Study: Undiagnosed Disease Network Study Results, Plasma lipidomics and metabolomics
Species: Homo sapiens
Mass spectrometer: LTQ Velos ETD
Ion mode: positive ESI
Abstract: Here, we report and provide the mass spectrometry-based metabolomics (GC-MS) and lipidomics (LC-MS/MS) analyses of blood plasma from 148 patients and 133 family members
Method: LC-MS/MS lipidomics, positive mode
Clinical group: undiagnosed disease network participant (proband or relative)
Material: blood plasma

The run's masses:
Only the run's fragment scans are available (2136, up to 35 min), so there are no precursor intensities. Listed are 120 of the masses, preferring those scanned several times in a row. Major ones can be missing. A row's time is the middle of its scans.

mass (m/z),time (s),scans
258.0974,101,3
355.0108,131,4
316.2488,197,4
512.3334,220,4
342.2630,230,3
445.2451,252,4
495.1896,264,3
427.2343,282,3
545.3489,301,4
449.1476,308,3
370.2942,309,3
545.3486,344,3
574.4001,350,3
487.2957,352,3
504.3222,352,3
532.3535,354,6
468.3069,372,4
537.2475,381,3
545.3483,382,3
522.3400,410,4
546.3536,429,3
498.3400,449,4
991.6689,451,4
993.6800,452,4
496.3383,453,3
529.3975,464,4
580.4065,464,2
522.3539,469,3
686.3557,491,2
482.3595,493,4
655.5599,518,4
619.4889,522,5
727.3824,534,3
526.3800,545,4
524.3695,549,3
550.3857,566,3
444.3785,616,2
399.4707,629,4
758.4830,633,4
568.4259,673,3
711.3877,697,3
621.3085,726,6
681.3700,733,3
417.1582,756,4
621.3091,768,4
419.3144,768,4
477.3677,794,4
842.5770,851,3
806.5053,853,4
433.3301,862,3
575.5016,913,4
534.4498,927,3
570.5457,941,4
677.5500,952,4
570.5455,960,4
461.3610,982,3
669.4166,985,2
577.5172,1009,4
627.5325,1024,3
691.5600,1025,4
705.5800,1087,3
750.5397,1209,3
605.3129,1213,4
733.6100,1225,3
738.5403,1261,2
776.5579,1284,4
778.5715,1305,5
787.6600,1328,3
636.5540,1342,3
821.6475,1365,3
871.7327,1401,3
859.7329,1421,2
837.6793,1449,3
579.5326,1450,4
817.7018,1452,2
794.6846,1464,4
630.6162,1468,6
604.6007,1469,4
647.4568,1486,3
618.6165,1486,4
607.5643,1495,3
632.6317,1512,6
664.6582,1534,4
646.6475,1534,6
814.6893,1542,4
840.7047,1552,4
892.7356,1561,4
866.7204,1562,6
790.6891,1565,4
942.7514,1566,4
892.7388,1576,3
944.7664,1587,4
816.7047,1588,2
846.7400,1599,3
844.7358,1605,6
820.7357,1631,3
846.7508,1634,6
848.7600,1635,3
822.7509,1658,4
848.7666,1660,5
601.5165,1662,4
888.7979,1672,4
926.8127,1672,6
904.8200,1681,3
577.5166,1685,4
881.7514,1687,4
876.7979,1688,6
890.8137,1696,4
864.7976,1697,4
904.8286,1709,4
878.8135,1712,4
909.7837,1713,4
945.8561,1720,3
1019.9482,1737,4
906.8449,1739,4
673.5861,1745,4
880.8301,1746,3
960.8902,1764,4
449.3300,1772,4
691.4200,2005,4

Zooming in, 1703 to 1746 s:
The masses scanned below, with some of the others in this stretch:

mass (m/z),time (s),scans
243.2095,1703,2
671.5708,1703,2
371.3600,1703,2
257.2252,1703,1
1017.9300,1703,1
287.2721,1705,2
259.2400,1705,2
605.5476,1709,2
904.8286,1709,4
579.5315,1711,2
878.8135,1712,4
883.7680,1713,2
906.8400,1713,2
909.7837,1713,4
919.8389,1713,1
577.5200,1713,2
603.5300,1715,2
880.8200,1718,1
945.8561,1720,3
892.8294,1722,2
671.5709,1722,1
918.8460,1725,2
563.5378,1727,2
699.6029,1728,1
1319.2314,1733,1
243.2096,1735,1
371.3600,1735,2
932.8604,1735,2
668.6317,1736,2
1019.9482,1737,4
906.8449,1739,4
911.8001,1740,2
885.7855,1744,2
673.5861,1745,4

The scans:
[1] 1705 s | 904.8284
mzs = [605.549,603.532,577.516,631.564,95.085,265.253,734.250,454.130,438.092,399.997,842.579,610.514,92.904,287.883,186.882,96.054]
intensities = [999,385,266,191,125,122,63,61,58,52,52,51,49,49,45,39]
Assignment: [M+NH4]+ of TG 54:2, C57H106O6 (rule-based lipid annotation). Sum composition; the individual chains are not resolved.
Fragment ions: 95.085 C7H11+; 265.253 C18H33O+; 577.516 C37H69O4+; 603.532 C39H71O4+; 605.549 C39H73O4+; 631.564 C41H75O4+

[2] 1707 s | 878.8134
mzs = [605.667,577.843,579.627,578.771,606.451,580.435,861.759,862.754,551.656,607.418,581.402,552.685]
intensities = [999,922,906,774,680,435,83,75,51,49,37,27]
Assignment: Ion formula probably C55H108NO6+.

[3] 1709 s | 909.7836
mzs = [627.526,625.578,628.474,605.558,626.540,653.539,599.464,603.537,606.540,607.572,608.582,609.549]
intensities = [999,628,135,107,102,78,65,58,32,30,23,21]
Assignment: Elutes with scan 1, and together they fit one molecule, C57H106O6, as [M+NH4]+ there and [M+Na]+ here. The ion is then C57H106NaO6+.

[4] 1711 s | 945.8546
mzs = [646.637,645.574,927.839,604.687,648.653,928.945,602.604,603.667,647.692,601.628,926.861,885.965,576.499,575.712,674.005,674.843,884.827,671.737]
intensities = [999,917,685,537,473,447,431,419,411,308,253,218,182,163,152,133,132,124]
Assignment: Ion formula probably C59H113N2O6+. Another ion of the same compound would help confirm this.
Fragment ions: 576.499 C36H66NO4+; 601.628 C42H81O+; 645.574 C37H77N2O6+; 884.827 C57H108N2O4+•

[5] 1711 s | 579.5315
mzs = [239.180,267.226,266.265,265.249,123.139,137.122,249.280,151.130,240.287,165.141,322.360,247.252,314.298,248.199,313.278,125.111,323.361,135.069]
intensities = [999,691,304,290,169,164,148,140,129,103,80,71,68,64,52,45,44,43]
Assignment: Composition C37H71O4+; not identified further. This scan alone may not settle the call.

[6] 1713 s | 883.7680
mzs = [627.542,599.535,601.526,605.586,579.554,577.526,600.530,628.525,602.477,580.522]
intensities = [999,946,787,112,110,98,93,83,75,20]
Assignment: Composition C55H104NaO6+; not identified further. This scan alone may not settle the call.

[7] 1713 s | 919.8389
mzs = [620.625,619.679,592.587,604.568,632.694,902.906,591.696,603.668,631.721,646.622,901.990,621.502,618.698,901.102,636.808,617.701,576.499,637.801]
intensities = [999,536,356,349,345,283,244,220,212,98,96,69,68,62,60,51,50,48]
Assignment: Ion formula probably C57H111N2O6+. Another ion of the same compound would help confirm this.

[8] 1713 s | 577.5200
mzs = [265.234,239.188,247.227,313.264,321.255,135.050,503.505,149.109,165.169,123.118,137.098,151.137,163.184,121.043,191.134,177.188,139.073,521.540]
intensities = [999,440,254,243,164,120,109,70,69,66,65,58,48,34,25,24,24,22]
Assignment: Composition C37H69O4+; not identified further. This scan alone may not settle the call.

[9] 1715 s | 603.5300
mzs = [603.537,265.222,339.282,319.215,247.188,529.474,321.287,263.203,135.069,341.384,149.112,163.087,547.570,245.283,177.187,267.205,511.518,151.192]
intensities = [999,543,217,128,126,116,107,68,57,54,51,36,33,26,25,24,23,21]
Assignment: Composition C39H71O4+; not identified further. This scan alone may not settle the call. Some main peaks are unassigned, so the spectrum may be mixed.

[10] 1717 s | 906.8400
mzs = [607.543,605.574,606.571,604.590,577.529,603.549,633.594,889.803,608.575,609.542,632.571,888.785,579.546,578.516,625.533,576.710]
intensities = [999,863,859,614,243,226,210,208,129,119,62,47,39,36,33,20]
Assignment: Ion formula probably C57H110NO6+. The selected precursor is its M+2 isotope peak.

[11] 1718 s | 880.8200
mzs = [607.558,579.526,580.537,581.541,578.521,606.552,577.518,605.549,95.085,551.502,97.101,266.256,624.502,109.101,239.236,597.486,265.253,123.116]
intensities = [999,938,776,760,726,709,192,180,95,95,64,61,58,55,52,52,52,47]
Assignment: Composition C55H108NO6+; not identified further. The selected precursor is its M+2 isotope peak.

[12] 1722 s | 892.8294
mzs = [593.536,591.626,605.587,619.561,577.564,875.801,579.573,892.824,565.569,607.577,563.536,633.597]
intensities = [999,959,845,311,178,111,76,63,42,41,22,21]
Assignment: Ion formula probably C56H110NO6+.
Fragment ions: 605.587 C40H77O3+; 875.801 C56H107O6+ loss of NH3; 892.824 C56H110NO6+ (precursor)

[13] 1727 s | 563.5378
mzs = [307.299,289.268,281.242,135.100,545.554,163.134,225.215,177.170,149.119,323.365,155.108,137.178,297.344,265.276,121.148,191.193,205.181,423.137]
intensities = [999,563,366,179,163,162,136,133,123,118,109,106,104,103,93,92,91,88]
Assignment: Ion formula probably C37H71O3+.

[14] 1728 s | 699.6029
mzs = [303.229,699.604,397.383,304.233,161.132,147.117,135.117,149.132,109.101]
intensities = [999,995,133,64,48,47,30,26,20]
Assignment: [M+Na]+ of C47H80O2; probably SE 29:1/18:2, CCCCCC=CCC=CCCCCCCCC(=O)OC1CCC2(C)C(=CCC3C2CCC2(C)C(C(C)CCC(CC)C(C)C)CCC32)C1 or a near isomer. Class: Steroids and steroid derivatives.
Fragment ions: 147.117 C11H15+; 161.132 C12H17+; 303.229 C18H32NaO2+; 397.383 C29H49+; 699.604 C47H80NaO2+ (precursor)

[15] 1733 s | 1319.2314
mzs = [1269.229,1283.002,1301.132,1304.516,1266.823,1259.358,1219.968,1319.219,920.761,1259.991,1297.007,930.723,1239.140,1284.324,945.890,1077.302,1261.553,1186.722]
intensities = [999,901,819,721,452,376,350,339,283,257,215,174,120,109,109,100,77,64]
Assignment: Composition C90H160NO4+; not identified further. Another ion of the same compound would help confirm this. Some main peaks are unassigned, so the spectrum may be mixed.

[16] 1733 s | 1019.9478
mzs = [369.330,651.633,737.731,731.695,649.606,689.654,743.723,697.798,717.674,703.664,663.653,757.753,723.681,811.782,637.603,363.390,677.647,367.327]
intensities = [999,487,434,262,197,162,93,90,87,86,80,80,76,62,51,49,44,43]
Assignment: Ion formula probably C72H123O2+. This scan alone may not settle the call. Some main peaks are unassigned, so the spectrum may be mixed.

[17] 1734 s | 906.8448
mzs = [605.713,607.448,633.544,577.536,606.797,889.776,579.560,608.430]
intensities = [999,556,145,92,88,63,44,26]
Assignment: Ion formula probably C57H112NO6+.

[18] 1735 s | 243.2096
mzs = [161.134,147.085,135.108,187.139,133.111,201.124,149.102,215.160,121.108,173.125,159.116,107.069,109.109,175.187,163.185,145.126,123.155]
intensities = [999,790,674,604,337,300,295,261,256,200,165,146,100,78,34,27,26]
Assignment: Composition C18H27+; not identified further. This scan alone may not settle the call. Some main peaks are unassigned, so the spectrum may be mixed.

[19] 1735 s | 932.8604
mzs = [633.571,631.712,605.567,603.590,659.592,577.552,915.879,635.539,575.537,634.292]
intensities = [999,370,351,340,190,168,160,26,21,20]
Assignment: Composition C59H114NO6+; not identified further.

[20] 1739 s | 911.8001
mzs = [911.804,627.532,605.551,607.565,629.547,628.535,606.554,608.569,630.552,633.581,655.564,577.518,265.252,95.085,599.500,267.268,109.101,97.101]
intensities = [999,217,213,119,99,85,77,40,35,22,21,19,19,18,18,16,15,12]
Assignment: Likely formula C57H108O6 ([M+Na]+, ion C57H108NaO6+). Class: Glycerolipids.
Fragment ions: 95.085 C7H11+; 97.101 C7H13+; 109.101 C8H13+; 265.252 C18H33O+; 267.268 C18H35O+; 577.518 C37H69O4+; 599.500 C37H68NaO4+; 605.551 C39H73O4+; 607.565 C39H75O4+; 627.532 C39H72NaO4+; 633.581 C41H77O4+; 655.564 C41H76NaO4+; 911.804 C57H108NaO6+ (precursor)

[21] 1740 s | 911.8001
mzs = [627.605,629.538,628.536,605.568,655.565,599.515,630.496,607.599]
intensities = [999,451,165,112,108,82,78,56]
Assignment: Likely formula C57H108O6 ([M+Na]+, ion C57H108NaO6+). Class: Glycerolipids. This scan alone may not settle the call.
Fragment ions: 607.599 C40H79O3+

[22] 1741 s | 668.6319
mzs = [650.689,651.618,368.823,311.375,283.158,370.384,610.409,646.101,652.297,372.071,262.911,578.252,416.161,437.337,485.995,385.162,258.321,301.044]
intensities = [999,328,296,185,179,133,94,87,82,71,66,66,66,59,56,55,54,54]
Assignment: Ion formula probably C45H82NO2+. This scan alone may not settle the call.

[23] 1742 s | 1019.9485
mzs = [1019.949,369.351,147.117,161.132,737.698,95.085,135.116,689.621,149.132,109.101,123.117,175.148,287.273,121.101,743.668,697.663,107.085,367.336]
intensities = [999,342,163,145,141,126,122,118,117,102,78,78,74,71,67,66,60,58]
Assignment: Likely formula C72H122O2 ([M+H]+, ion C72H123O2+). This scan alone may not settle the call.
Fragment ions: 95.085 C7H11+; 107.085 C8H11+; 109.101 C8H13+; 121.101 C9H13+; 123.117 C9H15+; 135.116 C10H15+; 147.117 C11H15+; 149.132 C11H17+; 161.132 C12H17+; 175.148 C13H19+; 287.273 C21H35+; 367.336 C27H43+; 369.351 C27H45+; 689.621 C48H81O2+; 697.663 C51H85+; 743.668 C52H87O2+; 1019.949 C72H123O2+ (precursor)
Chance of each structure for C72H122O2 [M+H]+: CC(C)CCCC(C)C1CCC2C3CC=C4CC(CCCCCCCCC=CCCCCCCCC(=O)OC5CCC6(C)C(=CCC7C6CCC6(C)C(C(C)CCCC(C)C)CCC76)C5)CCC4(C)C3CCC12C 0.25; not listed 0.75

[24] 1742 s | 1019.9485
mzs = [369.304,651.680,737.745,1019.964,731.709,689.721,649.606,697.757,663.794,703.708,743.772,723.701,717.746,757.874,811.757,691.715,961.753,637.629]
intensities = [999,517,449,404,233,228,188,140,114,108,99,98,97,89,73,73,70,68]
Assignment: Ion formula probably C72H123O2+. This scan alone may not settle the call.

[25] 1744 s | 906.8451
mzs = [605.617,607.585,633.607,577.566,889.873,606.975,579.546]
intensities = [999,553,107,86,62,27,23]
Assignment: Elutes with scan 20, and together they fit one molecule, C57H108O6, as [M+Na]+ there and [M+NH4]+ here. The ion is then C57H112NO6+.

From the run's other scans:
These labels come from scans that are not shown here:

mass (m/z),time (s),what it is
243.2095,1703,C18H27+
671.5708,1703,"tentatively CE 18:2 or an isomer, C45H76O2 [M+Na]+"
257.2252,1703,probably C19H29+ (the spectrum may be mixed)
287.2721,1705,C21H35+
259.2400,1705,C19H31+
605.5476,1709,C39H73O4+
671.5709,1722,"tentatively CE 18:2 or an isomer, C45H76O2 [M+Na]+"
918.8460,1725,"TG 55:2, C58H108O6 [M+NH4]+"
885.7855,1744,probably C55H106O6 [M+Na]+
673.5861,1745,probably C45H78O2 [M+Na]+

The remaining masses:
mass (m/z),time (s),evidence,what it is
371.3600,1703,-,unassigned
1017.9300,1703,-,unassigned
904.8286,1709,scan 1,"TG 54:2, C57H106O6 [M+NH4]+"
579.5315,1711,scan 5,probably C37H71O4+
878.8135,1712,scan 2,tentatively C55H108NO6+
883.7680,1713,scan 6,probably C55H104NaO6+
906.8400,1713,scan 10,perhaps an isotope peak of C57H110NO6+
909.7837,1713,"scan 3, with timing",probably [M+Na]+ of the molecule that gives 904.8286 (TG 54:2)
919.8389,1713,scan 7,tentatively C57H111N2O6+
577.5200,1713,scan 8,probably C37H69O4+
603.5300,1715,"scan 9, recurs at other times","probably C39H71O4+ (the spectrum may be mixed) (perhaps background, or a peak's tail)"
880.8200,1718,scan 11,perhaps an isotope peak of C55H108NO6+
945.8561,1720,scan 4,tentatively C59H113N2O6+
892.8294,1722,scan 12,tentatively C56H110NO6+
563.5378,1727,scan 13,tentatively C37H71O3+
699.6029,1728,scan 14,"likely SE 29:1/18:2 or an isomer, C47H80O2 [M+Na]+"
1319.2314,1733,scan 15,probably C90H160NO4+ (the spectrum may be mixed)
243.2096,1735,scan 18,probably C18H27+ (the spectrum may be mixed)
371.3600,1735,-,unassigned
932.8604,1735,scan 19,probably C59H114NO6+
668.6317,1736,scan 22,tentatively C45H82NO2+
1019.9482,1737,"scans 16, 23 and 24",probably C72H122O2 [M+H]+
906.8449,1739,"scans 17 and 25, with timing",probably [M+NH4]+ of the molecule that gives 911.8001 (C57H108O6)
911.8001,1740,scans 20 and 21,probably C57H108O6 [M+Na]+

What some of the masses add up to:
- At 1709 s, 2 masses probably come from one molecule, TG 54:2 (C57H106O6): 904.8286 [M+NH4]+ and 909.7837 [M+Na]+.
- At 1740 s, 2 masses probably come from one molecule, C57H108O6: 911.8001 [M+Na]+ and 906.8449 [M+NH4]+.